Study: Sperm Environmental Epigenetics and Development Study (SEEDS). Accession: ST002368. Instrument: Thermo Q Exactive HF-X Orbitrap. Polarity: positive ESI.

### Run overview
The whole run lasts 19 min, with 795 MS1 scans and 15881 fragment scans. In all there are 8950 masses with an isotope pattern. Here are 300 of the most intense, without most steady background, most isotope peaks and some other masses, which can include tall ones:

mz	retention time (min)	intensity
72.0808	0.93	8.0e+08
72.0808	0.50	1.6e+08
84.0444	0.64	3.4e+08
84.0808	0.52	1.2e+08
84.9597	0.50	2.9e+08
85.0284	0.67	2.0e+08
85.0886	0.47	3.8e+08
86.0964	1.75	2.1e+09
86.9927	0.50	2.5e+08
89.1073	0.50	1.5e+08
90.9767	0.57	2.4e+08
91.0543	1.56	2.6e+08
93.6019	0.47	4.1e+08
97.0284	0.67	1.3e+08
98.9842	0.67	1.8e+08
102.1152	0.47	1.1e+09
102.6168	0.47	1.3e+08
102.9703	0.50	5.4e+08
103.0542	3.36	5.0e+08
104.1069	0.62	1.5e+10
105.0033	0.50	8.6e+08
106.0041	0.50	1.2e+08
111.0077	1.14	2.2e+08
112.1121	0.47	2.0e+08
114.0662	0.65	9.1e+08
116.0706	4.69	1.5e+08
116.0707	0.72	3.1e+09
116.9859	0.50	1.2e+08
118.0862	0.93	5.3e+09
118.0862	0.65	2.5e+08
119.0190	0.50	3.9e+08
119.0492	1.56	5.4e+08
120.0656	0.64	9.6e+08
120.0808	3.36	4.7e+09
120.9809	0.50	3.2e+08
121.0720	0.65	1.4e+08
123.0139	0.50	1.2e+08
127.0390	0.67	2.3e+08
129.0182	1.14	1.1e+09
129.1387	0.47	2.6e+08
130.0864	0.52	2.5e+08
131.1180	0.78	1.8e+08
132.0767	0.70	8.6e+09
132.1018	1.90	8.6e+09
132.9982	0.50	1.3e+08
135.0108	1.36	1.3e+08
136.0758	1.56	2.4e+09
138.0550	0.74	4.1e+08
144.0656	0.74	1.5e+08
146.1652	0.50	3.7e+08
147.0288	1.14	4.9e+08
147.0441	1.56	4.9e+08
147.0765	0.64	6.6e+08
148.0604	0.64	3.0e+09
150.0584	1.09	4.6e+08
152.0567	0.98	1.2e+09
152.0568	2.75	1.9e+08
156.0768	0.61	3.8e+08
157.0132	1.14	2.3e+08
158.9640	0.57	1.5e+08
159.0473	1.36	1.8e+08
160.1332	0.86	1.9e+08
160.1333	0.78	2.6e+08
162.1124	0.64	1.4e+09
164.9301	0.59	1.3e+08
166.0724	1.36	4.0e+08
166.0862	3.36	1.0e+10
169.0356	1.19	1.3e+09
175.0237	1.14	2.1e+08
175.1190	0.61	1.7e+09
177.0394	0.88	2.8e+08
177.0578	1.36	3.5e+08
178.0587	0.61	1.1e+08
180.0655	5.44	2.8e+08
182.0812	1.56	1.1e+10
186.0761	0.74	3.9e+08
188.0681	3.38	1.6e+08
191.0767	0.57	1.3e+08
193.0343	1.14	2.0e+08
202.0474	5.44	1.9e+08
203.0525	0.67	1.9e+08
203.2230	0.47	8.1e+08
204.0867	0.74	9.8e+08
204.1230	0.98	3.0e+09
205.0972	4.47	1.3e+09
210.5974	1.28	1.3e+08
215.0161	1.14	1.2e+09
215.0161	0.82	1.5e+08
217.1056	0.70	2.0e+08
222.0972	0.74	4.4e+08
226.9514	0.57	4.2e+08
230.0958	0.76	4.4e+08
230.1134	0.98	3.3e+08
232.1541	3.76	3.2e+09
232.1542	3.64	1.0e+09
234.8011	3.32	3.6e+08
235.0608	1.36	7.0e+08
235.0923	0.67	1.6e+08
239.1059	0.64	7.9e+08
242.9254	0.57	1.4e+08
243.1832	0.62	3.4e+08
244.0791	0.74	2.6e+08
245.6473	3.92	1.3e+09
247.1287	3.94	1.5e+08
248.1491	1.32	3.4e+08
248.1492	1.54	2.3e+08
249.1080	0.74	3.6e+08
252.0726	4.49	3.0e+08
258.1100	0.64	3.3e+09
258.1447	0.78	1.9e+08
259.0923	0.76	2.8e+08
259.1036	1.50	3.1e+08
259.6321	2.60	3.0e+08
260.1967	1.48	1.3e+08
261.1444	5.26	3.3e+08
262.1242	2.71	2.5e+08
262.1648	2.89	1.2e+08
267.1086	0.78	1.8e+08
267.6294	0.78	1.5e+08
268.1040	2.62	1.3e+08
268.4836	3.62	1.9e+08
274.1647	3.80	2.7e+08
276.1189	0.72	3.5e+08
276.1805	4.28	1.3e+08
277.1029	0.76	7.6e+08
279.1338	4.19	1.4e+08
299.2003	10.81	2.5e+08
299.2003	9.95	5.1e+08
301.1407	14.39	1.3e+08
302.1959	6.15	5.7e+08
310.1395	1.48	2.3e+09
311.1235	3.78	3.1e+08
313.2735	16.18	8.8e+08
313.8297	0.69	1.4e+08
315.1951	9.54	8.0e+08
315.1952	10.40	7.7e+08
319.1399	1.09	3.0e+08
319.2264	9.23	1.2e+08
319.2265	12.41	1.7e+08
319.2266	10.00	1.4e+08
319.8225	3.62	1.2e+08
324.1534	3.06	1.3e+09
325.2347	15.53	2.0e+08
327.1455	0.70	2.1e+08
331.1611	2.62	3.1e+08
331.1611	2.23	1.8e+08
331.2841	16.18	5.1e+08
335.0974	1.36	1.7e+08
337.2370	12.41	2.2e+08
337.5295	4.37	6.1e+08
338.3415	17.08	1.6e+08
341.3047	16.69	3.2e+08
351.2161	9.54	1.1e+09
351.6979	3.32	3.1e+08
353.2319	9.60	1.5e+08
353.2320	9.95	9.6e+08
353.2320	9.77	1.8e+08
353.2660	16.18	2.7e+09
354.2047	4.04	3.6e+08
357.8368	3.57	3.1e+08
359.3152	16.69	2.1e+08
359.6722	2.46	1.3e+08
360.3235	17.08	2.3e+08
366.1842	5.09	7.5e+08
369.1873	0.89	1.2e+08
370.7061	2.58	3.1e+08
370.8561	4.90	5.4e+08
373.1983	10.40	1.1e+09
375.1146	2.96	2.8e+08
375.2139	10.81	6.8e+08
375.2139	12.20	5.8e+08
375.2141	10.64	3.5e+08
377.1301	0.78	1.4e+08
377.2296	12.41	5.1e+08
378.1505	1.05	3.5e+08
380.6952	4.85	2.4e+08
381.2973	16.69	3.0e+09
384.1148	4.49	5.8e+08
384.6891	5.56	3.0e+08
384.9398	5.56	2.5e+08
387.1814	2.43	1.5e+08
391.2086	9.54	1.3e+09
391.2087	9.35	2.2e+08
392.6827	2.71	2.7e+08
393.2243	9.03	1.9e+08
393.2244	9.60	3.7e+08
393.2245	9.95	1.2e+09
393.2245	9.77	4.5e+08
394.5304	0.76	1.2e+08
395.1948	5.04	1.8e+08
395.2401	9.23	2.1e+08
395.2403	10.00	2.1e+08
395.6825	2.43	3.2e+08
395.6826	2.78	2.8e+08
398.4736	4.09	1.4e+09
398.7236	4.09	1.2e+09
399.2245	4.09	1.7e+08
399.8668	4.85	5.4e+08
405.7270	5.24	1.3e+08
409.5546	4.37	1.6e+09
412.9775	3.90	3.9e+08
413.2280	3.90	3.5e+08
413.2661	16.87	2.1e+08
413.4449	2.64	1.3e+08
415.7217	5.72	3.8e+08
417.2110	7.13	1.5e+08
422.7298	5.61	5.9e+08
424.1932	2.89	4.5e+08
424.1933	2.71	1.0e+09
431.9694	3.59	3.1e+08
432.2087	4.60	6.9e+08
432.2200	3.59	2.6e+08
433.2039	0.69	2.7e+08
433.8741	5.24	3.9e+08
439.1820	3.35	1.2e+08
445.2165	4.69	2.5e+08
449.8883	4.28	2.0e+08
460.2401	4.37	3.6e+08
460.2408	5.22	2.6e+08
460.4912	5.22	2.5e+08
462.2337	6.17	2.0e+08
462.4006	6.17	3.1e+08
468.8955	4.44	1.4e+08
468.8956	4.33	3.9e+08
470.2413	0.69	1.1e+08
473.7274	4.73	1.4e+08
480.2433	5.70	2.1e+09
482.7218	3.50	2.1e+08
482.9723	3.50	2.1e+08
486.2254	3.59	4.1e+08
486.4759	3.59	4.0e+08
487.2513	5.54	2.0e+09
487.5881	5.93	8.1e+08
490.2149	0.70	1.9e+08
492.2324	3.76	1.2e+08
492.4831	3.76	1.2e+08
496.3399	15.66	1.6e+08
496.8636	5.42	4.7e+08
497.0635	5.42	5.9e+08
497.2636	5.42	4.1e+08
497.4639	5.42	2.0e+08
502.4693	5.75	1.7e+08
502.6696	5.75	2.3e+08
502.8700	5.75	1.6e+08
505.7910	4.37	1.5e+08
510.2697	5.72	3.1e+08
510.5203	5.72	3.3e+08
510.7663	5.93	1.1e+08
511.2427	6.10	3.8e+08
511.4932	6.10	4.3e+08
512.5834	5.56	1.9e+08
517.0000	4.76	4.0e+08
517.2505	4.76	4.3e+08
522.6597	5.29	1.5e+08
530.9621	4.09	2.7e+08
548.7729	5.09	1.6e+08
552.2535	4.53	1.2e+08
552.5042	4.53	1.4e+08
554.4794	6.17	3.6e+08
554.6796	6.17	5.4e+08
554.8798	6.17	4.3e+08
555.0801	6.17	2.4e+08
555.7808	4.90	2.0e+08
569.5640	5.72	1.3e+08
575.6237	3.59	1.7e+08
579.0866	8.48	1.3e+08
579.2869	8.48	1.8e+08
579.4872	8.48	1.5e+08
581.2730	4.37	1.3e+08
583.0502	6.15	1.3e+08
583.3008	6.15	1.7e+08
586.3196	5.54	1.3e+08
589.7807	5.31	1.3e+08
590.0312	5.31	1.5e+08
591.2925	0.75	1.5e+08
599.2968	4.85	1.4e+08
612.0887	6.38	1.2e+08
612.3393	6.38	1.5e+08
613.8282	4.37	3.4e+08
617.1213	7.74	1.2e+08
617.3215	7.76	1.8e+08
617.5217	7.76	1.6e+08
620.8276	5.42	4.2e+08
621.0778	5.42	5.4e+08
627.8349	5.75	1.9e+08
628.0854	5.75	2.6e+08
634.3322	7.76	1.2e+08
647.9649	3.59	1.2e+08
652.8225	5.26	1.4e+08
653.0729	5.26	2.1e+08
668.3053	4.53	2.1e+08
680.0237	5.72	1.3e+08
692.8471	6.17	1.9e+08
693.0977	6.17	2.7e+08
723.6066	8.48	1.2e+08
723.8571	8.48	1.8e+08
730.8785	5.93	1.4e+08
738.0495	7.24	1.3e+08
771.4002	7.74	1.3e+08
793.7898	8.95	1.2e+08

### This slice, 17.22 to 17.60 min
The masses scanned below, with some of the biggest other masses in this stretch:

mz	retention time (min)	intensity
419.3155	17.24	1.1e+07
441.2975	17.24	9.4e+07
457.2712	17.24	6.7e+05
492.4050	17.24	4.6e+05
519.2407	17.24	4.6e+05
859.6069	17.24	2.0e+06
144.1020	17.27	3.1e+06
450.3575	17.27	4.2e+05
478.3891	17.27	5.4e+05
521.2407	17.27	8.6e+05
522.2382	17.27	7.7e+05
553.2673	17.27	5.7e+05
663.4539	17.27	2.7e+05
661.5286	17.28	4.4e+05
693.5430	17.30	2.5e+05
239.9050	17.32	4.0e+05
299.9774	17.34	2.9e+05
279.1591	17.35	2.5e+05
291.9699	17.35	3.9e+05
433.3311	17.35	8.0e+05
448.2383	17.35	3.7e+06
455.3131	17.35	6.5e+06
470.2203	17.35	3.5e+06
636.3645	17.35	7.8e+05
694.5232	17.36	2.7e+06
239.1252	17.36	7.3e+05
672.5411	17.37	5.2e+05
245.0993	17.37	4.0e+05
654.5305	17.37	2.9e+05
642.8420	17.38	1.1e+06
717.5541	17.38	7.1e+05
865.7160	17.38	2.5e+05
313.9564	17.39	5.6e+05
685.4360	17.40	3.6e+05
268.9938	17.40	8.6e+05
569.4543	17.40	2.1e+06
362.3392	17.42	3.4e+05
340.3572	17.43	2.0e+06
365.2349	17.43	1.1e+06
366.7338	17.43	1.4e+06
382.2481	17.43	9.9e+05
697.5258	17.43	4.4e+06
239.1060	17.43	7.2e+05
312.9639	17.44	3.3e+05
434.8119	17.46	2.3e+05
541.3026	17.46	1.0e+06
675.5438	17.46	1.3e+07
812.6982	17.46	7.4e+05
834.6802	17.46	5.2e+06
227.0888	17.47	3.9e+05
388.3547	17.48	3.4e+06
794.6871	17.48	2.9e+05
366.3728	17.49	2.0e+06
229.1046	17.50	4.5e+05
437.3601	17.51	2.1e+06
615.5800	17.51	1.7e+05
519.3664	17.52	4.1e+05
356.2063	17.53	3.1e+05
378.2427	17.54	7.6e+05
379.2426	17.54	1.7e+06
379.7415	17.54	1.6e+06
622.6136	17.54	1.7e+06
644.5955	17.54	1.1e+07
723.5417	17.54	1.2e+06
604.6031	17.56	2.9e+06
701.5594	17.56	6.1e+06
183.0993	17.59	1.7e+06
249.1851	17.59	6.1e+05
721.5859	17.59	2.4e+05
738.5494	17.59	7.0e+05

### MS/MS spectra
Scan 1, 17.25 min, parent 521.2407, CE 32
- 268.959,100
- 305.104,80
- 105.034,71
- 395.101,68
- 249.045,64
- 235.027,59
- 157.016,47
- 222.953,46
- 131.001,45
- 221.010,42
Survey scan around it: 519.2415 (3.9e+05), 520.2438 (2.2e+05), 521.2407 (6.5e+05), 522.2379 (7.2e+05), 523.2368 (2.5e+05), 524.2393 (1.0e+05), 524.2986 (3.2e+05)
No confident match or formula.

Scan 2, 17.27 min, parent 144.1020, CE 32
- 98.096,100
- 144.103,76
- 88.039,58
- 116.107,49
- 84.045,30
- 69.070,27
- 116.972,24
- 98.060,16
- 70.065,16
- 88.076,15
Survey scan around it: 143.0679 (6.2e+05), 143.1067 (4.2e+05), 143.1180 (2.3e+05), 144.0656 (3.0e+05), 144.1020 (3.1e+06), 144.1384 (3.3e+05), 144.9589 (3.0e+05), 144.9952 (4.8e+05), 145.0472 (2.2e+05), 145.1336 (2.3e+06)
Composition C7H14NO2+; not identified further. Estimated probability 0.98.
Peak assignments: 69.070 = C5H9+ (C2H5NO2 lost) | 70.065 = C4H8N+ (C3H6O2 lost) | 84.045 = C4H6NO+ (C3H8O lost) | 88.039 = C3H6NO2+ (C4H8 lost) | 88.076 = C4H10NO+ (C3H4O lost) | 98.060 = C5H8NO+ (C2H6O lost) | 98.096 = C6H12N+ (CH2O2 lost) | 116.107 = C6H14NO+ (CO lost) | 144.103 = precursor

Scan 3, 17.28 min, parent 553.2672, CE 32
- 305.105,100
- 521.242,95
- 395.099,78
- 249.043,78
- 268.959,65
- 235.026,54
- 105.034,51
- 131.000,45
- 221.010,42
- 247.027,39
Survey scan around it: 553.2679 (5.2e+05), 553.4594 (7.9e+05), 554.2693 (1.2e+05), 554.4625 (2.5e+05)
Mass differences fit CH4O to 521.242. The spectrum may be mixed.

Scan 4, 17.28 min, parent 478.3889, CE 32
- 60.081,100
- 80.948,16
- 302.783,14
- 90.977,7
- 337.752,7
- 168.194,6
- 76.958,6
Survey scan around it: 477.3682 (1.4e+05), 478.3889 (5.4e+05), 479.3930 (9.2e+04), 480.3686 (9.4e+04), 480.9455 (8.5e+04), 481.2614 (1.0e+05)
Tentative composition C29H52NO4+. This scan alone may not settle the call. Estimated probability 0.82.
Peak assignments: 60.081 = C3H10N+

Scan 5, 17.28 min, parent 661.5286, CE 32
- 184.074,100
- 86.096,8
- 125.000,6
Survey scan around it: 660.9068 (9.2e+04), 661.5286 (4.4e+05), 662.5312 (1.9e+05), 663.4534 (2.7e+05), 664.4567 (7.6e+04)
Likely formula C36H73N2O6P ([M+H]+, ion C36H74N2O6P+). Estimated probability 0.99.
Peak assignments: 86.096 = C5H12N+ | 125.000 = C2H6O4P+ | 184.074 = C5H15NO4P+

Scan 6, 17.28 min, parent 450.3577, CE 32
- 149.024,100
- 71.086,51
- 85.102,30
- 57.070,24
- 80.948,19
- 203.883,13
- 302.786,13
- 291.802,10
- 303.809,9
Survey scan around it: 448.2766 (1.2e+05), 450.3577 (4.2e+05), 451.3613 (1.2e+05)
Likely formula C27H44O4 ([M+NH4]+, ion C27H48NO4+). Estimated probability 0.95.
Ranked candidates for C27H44O4 [M+NH4]+: CC(C)CCCCCCCOC(=O)c1ccccc1C(=O)OCCCCCCC(C)C 0.11 | other 0.89
Peak assignments: 57.070 = C4H9+ | 71.086 = C5H11+ | 85.102 = C6H13+ | 149.024 = C8H5O3+

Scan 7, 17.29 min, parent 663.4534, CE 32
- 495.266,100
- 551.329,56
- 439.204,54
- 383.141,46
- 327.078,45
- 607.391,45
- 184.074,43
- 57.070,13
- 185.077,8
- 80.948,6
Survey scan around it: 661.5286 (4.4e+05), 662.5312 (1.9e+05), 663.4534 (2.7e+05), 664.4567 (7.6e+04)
Mass differences fit C4H8 to 607.391. Formula candidates: C42H64O4P+ 0.70. If right, neutral C42H63O4P, [M+H]+. Assuming C42H64O4P+: fragments: 607.391 C38H56O4P+, 551.329 C34H48O4P+, 495.266 C30H40O4P+, 439.204 C26H32O4P+, 383.141 C22H24O4P+, 327.078 C18H16O4P+, 57.070 C4H9+.

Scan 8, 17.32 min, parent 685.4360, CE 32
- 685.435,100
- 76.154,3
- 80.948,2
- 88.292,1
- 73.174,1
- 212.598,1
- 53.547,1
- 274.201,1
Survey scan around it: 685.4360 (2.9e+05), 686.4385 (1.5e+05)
Composition C42H63NaO4P+; not identified further. This ion alone may not settle the call.

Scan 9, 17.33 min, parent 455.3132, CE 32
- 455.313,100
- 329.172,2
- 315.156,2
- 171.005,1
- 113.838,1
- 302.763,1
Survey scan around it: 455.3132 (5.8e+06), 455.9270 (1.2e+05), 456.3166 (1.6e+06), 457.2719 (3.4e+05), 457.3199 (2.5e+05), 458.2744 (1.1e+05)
Likely formula C27H44O4 ([M+Na]+, ion C27H44NaO4+). Estimated probability 0.94. Class: Benzene and substituted derivatives.
Ranked candidates for C27H44O4 [M+Na]+: 2-O-decyl 1-O-nonyl benzene-1,2-dicarboxylate, CCCCCCCCCCOC(=O)c1ccccc1C(=O)OCCCCCCCCC 0.29 | CC(C)CCCCCCCOC(=O)c1ccccc1C(=O)OCCCCCCC(C)C 0.09 | 2-O-(8-methylnonyl) 1-O-nonyl benzene-1,2-dicarboxylate, CCCCCCCCCOC(=O)c1ccccc1C(=O)OCCCCCCCC(C)C 0.08 | 1-O-decyl 2-O-(7-methyloctyl) benzene-1,2-dicarboxylate, CCCCCCCCCCOC(=O)c1ccccc1C(=O)OCCCCCCC(C)C 0.05 | other 0.49
Peak assignments: 315.156 = C17H24NaO4+ (C10H20 lost) | 329.172 = C18H26NaO4+ (C9H18 lost) | 455.313 = precursor

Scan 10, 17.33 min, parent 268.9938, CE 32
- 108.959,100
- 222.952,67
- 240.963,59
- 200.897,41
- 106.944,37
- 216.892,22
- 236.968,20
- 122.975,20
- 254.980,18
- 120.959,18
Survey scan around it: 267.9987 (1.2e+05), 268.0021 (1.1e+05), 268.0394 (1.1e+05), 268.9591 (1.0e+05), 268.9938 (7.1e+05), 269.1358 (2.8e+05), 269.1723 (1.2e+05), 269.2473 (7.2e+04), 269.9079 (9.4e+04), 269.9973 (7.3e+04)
Likely inorganic or metal-containing ion. Estimated probability 0.80.

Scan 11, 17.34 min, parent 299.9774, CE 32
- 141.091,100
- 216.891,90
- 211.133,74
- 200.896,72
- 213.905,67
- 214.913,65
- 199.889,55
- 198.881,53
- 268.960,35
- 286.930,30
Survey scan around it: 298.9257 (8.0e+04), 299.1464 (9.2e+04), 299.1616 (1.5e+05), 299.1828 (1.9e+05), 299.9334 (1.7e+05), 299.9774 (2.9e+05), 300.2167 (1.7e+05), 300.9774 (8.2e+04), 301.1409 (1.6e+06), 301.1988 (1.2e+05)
Likely inorganic or metal-containing ion. Estimated probability 0.80. The spectrum may be mixed.

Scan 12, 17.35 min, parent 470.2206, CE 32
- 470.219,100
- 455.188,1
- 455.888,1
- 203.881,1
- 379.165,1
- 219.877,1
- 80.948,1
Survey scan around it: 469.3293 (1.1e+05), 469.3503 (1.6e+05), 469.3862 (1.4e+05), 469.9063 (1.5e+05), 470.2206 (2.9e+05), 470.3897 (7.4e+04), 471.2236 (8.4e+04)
Composition C30H29N3NaO+; not identified further. This ion alone may not settle the call.

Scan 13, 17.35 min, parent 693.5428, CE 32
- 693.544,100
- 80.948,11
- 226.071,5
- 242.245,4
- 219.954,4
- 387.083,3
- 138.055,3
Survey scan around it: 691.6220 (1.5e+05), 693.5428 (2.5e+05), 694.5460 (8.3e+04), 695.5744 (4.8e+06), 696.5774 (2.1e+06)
Tentative composition C43H74NaO5+. This scan alone may not settle the call.

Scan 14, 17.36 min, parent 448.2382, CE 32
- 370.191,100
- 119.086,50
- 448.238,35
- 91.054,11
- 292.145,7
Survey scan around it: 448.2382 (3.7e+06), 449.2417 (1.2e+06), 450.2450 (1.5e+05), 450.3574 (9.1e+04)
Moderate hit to 2-(2H-Benzotriazol-2-yl)-4,6-bis(1-methyl-1-phenylethyl)phenol, CC(C)(c1ccccc1)c1cc(-n2nc3ccccc3n2)c(O)c(C(C)(C)c2ccccc2)c1; C30H29N3O as [M+H]+. The formula is firmer than the structure.
Peak assignments: 91.054 = C7H7+ | 119.086 = C9H11+ | 292.145 = C18H18N3O+ (C12H12 lost) | 370.191 = C24H24N3O+ (C6H6 lost) | 448.238 = precursor

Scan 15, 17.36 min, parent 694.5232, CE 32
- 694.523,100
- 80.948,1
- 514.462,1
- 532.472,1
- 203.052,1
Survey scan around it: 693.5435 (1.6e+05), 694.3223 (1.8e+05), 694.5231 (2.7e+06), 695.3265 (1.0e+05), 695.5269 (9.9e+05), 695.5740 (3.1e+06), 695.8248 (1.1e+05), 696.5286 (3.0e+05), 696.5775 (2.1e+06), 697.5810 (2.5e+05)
Composition C38H73NNaO8+; not identified further. This ion alone may not settle the call. Estimated probability 0.98.
Peak assignments: 203.052 = C6H12NaO6+ | 514.462 = C32H61NNaO2+ (C6H12O6 lost) | 694.523 = precursor

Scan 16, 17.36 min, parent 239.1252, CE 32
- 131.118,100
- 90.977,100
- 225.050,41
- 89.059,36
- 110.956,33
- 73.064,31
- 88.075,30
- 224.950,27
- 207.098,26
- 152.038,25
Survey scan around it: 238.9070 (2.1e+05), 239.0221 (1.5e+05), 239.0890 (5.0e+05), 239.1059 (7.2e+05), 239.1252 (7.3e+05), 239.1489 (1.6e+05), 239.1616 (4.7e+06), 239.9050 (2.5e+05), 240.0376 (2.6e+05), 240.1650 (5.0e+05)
Tentative composition C11H20NaO4+. This spectrum alone may not be enough to confirm it. The spectrum may be mixed.

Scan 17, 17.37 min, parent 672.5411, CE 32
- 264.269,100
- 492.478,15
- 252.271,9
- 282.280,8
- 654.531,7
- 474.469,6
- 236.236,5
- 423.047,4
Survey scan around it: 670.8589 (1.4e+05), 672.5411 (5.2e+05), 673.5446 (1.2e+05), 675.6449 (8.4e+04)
hexosylceramide; HexCer 18:1;O2/14:0; C38H73NO8; [M+H]+.
Peak assignments: 264.269 = C18H34N+ | 282.280 = C18H36NO+ | 492.478 = C32H62NO2+ (C6H12O6 lost) | 654.531 = C38H72NO7+ (H2O lost)

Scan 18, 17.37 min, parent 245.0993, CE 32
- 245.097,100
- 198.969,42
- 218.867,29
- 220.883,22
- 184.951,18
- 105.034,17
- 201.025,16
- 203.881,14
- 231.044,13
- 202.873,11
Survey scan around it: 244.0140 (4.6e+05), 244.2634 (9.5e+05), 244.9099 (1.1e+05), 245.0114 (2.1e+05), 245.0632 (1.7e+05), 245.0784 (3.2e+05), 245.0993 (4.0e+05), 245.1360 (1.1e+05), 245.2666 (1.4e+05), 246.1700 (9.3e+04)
No confident match or formula. The spectrum may be mixed.

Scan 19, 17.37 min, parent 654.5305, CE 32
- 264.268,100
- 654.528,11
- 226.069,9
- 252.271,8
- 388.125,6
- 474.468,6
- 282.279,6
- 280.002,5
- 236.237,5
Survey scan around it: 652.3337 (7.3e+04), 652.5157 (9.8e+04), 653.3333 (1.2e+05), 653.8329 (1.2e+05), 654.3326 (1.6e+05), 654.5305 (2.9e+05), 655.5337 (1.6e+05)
Likely formula C38H73NO8 ([M+H-H2O]+, ion C38H72NO7+). Estimated probability 0.90. Class: Sphingolipids.
Peak assignments: 236.237 = C16H30N+ | 264.268 = C18H34N+ | 282.279 = C18H36NO+ | 474.468 = C32H60NO+ (C6H12O6 lost) | 654.528 = precursor

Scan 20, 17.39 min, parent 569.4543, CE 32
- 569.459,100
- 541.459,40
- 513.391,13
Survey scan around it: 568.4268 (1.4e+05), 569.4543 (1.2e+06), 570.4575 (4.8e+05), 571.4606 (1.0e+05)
Mass differences fit CO to 541.459, C4H8 to 513.391. Formula candidates: C35H62NaO4+ 0.33.

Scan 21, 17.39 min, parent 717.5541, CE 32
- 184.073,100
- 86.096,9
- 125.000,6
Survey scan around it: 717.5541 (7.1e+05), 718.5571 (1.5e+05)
Likely formula C39H77N2O7P ([M+H]+, ion C39H78N2O7P+). Estimated probability 0.89.
Peak assignments: 86.096 = C5H12N+ | 125.000 = C2H6O4P+ | 184.073 = C5H15NO4P+

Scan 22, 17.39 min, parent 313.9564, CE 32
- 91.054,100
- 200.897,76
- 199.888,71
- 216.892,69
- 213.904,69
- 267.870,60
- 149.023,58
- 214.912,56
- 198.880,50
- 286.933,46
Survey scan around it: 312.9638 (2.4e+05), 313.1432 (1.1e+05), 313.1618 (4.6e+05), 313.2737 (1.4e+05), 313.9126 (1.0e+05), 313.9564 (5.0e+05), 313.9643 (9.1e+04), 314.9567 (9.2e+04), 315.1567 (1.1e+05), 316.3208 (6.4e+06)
Likely inorganic or metal-containing ion. Estimated probability 0.80.

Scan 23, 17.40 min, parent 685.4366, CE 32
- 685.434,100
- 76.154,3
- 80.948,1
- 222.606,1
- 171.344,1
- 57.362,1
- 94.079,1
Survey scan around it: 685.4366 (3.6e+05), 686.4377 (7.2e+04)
Composition C42H63NaO4P+; not identified further. This ion alone may not settle the call.

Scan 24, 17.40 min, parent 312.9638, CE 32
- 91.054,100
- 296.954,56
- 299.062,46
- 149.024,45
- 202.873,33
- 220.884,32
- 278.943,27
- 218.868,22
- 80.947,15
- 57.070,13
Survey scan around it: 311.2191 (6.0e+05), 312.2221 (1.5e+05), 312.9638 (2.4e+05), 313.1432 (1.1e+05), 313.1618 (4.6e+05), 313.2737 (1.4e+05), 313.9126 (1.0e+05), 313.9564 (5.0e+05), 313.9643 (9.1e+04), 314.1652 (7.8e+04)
By mass alone: 91.054 C7H7+, 57.070 C4H9+. Possible markers: 91.054 (benzyl or tropylium). The spectrum may be mixed.

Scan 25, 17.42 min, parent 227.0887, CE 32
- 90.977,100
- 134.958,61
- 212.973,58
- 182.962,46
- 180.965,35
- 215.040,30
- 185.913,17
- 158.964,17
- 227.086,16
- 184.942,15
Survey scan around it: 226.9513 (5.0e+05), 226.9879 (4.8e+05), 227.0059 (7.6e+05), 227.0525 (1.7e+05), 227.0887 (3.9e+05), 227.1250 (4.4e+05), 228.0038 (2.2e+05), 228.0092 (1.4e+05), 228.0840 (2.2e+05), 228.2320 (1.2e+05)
Likely inorganic or metal-containing ion. Estimated probability 0.80. The spectrum may be mixed.

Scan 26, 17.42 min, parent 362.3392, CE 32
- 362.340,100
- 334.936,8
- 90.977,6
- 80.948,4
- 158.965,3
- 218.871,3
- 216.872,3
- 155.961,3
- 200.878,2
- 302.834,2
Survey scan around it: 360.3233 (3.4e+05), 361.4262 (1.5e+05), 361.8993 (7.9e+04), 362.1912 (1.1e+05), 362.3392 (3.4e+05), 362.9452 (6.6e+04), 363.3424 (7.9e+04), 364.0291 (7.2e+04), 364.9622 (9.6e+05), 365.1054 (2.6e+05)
Composition C22H45NNaO+; not identified further. This ion alone may not settle the call.

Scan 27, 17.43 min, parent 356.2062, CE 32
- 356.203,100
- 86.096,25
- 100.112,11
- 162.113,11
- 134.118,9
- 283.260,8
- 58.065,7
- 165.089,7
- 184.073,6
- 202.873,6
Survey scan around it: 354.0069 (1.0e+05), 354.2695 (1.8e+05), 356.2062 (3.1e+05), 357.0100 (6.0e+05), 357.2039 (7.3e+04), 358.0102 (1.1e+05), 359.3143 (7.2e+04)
By mass alone: 162.113 C7H16NO3+, 134.118 C6H16NO2+, 100.112 C6H14N+, 86.096 C5H12N+, 58.065 C3H8N+. Formula candidates: C18H30NO6+ 0.36.

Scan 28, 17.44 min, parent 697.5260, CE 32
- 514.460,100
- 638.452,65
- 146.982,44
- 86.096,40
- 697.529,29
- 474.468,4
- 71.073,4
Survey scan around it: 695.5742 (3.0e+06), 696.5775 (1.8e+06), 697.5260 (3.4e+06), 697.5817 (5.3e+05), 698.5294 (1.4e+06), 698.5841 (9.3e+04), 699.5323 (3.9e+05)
Composition C37H75N2NaO6P+; not identified further. Estimated probability 0.97. Class: Sphingolipids.
Peak assignments: 86.096 = C5H12N+ | 146.982 = C2H5NaO4P+ | 474.468 = C32H60NO+ | 514.460 = C32H61NNaO2+ (C5H14NO4P lost) | 638.452 = C34H66NNaO6P+ (C3H9N lost) | 697.529 = precursor

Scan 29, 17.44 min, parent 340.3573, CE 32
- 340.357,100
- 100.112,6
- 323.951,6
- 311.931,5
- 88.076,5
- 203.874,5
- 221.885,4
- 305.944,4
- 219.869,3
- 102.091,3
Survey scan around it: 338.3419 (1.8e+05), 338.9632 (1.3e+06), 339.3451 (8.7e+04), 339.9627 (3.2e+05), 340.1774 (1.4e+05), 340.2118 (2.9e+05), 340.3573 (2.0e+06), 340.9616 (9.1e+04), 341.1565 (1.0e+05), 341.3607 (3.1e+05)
Tentative composition C22H46NO+.

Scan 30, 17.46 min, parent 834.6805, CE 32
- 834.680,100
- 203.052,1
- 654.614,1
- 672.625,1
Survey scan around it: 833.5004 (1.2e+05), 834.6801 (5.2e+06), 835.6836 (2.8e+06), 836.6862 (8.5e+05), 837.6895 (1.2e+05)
Lipid HexCer 42:1;O2 (C48H93NO8, [M+Na]+); chains and positions are not fixed. This ion alone may not settle the call. Estimated probability 0.90.
Peak assignments: 203.052 = C6H12NaO6+ | 654.614 = C42H81NNaO2+ (C6H12O6 lost) | 672.625 = C42H83NNaO3+ (C6H10O5 lost) | 834.680 = precursor

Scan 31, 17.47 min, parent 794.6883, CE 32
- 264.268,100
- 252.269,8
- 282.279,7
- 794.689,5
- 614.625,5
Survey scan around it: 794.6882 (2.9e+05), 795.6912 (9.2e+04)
Likely formula C48H93NO8 ([M+H-H2O]+, ion C48H92NO7+). Estimated probability 0.98. Class: Sphingolipids.
Peak assignments: 252.269 = C17H34N+ | 264.268 = C18H34N+ | 282.279 = C18H36NO+ | 614.625 = C42H80NO+ (C6H12O6 lost) | 794.689 = precursor

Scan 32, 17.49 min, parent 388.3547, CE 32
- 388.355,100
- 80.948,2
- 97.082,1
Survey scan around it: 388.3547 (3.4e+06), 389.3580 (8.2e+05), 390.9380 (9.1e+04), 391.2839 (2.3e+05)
Composition C24H47NNaO+; not identified further. This ion alone may not settle the call.

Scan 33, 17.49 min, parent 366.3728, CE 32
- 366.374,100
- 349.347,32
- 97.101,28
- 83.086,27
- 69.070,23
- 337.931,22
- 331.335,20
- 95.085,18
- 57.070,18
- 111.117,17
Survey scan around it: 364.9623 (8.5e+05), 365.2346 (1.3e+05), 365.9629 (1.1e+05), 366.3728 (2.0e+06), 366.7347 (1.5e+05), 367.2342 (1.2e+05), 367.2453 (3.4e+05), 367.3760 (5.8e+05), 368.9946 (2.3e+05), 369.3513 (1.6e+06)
Likely formula C24H47NO ([M+H]+, ion C24H48NO+). Estimated probability 0.94.
Peak assignments: 57.070 = C4H9+ | 69.070 = C5H9+ | 83.086 = C6H11+ | 95.085 = C7H11+ | 97.101 = C7H13+ | 111.117 = C8H15+ | 349.347 = C24H45O+ (NH3 lost) | 366.374 = precursor

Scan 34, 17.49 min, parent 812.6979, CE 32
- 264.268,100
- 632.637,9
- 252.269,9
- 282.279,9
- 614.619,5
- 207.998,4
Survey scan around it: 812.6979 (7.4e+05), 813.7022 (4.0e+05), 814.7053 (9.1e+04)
Appears at about the same time as scan 30, and together they fit one molecule, C48H93NO8, as [M+Na]+ there and [M+H]+ here. hexosylceramide; HexCer 18:1;O2/24:0; C48H93NO8; [M+H]+. Double-bond positions are not determined.
Peak assignments: 252.269 = C17H34N+ | 264.268 = C18H34N+ | 282.279 = C18H36NO+ | 632.637 = C42H82NO2+ (C6H12O6 lost)

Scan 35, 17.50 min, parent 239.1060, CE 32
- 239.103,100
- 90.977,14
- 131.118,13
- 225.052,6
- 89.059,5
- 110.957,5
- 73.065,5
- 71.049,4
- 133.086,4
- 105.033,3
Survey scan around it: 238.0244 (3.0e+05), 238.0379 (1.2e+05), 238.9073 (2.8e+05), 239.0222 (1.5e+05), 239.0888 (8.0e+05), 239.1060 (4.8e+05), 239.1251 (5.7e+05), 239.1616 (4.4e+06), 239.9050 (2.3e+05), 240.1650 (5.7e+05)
Tentative composition C8H19N2O4S+. This spectrum alone may not be enough to confirm it. Estimated probability 0.74. The spectrum may be mixed.
Ranked candidates for C8H18N2O4S [M+H]+: 4-(2-Hydroxyethyl)-1-piperazineethanesulfonic acid, O=S(=O)(O)CCN1CCN(CCO)CC1 0.35 | other 0.65
Peak assignments: 71.049 = C4H7O+ (C4H12N2O3S lost) | 73.065 = C4H9O+ (C4H10N2O3S lost) | 89.059 = C4H9O2+ (C4H10N2O2S lost) | 105.033 = C7H5O+ | 131.118 = C6H15N2O+ (C2H4O3S lost) | 133.086 = C6H13O3+ (C2H6N2OS lost)

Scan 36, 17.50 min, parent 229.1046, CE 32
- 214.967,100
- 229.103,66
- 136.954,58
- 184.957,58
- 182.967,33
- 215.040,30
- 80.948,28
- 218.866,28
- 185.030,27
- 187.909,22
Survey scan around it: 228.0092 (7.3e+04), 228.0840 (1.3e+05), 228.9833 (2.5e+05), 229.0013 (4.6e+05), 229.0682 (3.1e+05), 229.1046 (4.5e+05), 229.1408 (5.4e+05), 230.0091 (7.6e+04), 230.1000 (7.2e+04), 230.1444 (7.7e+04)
Likely inorganic or metal-containing ion. Estimated probability 0.80. The spectrum may be mixed.

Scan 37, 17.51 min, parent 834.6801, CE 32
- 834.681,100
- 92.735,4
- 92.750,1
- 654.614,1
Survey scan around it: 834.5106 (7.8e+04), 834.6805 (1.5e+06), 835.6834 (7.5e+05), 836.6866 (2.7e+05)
Composition C48H93NNaO8+; not identified further. This ion alone may not settle the call.

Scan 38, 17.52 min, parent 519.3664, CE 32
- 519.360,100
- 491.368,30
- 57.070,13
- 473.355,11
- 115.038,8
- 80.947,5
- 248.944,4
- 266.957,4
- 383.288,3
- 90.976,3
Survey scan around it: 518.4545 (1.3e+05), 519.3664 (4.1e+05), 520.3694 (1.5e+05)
By mass alone: 115.038 C5H7O3+, 57.070 C4H9+.

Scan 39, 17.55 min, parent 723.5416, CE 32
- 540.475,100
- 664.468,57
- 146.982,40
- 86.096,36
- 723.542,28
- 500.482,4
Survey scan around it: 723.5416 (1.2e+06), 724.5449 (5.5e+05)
Lipid SM 34:2;O2 (C39H77N2O6P, [M+Na]+); chains and positions are not fixed. Estimated probability 0.99.
Peak assignments: 86.096 = C5H12N+ | 146.982 = C2H5NaO4P+ | 540.475 = C34H63NNaO2+ (C5H14NO4P lost) | 664.468 = C36H68NNaO6P+ (C3H9N lost) | 723.542 = precursor

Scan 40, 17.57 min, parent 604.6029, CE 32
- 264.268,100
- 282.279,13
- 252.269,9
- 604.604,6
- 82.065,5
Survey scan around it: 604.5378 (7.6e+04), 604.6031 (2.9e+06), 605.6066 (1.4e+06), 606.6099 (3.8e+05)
The fragments point to ceramide: Cer 18:1;O2/22:0, C40H79NO3, [M+H-H2O]+.
Peak assignments: 82.065 = C5H8N+ | 252.269 = C17H34N+ | 264.268 = C18H34N+ | 282.279 = C18H36NO+ | 604.604 = precursor

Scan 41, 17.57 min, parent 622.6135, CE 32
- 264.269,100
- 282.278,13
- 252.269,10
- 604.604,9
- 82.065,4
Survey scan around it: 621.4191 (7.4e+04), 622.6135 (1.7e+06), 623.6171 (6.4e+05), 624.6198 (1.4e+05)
Appears at about the same time as scan 40, and together they fit one molecule, C40H79NO3, as [M+H-H2O]+ there and [M+H]+ here. Cer 18:1;O2/22:0, C40H79NO3, [M+H]+; ceramide by its class-specific fragments.
Peak assignments: 82.065 = C5H8N+ | 252.269 = C17H34N+ | 264.269 = C18H34N+ | 282.278 = C18H36NO+ | 604.604 = C40H78NO2+ (H2O lost)

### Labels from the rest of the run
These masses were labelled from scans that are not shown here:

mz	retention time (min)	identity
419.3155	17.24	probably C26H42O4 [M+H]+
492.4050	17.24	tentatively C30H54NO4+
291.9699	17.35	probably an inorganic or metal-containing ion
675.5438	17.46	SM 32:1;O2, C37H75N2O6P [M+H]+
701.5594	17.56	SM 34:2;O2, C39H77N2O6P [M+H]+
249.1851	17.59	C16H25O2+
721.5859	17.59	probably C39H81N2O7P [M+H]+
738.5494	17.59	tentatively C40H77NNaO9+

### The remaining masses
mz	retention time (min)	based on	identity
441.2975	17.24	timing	probably [M+Na]+ of the molecule that gives 419.3155 (C26H42O4)
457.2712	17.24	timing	probably [M+K]+ of the molecule that gives 419.3155 (C26H42O4)
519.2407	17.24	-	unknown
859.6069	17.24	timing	probably [2M+Na]+ of the molecule that gives 419.3155 (C26H42O4)
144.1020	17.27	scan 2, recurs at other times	C7H14NO2+ (perhaps background, or a peak's tail)
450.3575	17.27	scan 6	probably C27H44O4 [M+NH4]+
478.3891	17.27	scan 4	tentatively C29H52NO4+
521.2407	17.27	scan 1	unknown
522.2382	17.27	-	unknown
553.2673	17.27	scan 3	unknown
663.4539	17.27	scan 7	unknown
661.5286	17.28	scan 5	probably C36H73N2O6P [M+H]+
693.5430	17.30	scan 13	tentatively C43H74NaO5+
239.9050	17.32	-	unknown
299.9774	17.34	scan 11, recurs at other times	probably an inorganic or metal-containing ion (perhaps background, or a peak's tail)
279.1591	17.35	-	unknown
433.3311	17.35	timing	probably [M+H]+ of the molecule that gives 455.3131 (C27H44O4)
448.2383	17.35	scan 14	tentatively 2-(2H-Benzotriazol-2-yl)-4,6-bis(1-methyl-1-phenylethyl)phenol or an isomer, C30H29N3O [M+H]+, usually a lab contaminant
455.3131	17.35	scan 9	probably C27H44O4 [M+Na]+
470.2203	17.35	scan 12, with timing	probably [M+Na]+ of the molecule that gives 448.2383 (C30H29N3O), usually a lab contaminant
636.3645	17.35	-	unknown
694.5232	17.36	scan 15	probably C38H73NNaO8+
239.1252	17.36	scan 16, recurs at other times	tentatively C11H20NaO4+ (the spectrum may be mixed) (perhaps background, or a peak's tail)
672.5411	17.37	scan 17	HexCer 18:1;O2/14:0, C38H73NO8 [M+H]+
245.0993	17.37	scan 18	unknown
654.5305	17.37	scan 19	probably C38H73NO8 [M+H-H2O]+
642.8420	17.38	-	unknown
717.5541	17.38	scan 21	probably C39H77N2O7P [M+H]+
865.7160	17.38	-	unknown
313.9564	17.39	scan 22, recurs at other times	probably an inorganic or metal-containing ion (perhaps background, or a peak's tail)
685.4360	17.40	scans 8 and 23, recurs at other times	probably C42H63NaO4P+ (perhaps background, or a peak's tail)
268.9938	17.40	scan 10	probably an inorganic or metal-containing ion
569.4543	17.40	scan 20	unknown
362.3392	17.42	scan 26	probably C22H45NNaO+
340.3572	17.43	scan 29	tentatively C22H46NO+
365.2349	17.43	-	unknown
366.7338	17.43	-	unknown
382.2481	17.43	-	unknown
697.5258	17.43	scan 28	C37H75N2NaO6P+
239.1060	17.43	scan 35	tentatively C8H19N2O4S+ (the spectrum may be mixed)
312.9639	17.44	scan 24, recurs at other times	unknown (perhaps background, or a peak's tail)
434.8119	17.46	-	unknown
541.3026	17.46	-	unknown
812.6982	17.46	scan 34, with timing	probably [M+H]+ of the molecule that gives 834.6802 (likely HexCer 42:1;O2)
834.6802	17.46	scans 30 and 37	likely HexCer 42:1;O2, C48H93NO8 [M+Na]+
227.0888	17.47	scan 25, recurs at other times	probably an inorganic or metal-containing ion (perhaps background, or a peak's tail)
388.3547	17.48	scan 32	probably C24H47NNaO+
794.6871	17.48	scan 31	probably C48H93NO8 [M+H-H2O]+
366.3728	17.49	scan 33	probably C24H47NO [M+H]+
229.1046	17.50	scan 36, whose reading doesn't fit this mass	unknown
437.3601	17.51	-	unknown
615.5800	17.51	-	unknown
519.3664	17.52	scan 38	unknown
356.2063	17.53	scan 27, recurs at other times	unknown (perhaps background, or a peak's tail)
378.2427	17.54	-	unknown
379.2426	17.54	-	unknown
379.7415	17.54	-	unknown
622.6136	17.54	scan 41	Cer 18:1;O2/22:0, C40H79NO3 [M+H]+
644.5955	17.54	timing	probably [M+Na]+ of the molecule that gives 622.6136 (Cer 18:1;O2/22:0)
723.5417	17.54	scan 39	SM 34:2;O2, C39H77N2O6P [M+Na]+
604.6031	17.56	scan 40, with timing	probably [M+H-H2O]+ of the molecule that gives 622.6136 (Cer 18:1;O2/22:0)
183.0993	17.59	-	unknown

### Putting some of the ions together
- At 17.24 min, 4 masses probably come from one molecule, C26H42O4: 419.3155 [M+H]+, 441.2975 [M+Na]+, 457.2712 [M+K]+ and 859.6069 [2M+Na]+.
- At 17.35 min, 2 masses probably come from one molecule, tentatively 2-(2H-Benzotriazol-2-yl)-4,6-bis(1-methyl-1-phenylethyl)phenol or an isomer (C30H29N3O), usually a lab contaminant: 448.2383 [M+H]+ and 470.2203 [M+Na]+.
- At 17.35 min, 2 masses probably come from one molecule, C27H44O4: 455.3131 [M+Na]+ and 433.3311 [M+H]+.
- At 17.46 min, 2 masses probably come from one molecule, likely HexCer 42:1;O2 (C48H93NO8): 834.6802 [M+Na]+ and 812.6982 [M+H]+.
- At 17.54 min, 3 masses probably come from one molecule, Cer 18:1;O2/22:0 (C40H79NO3): 622.6136 [M+H]+, 644.5955 [M+Na]+ and 604.6031 [M+H-H2O]+.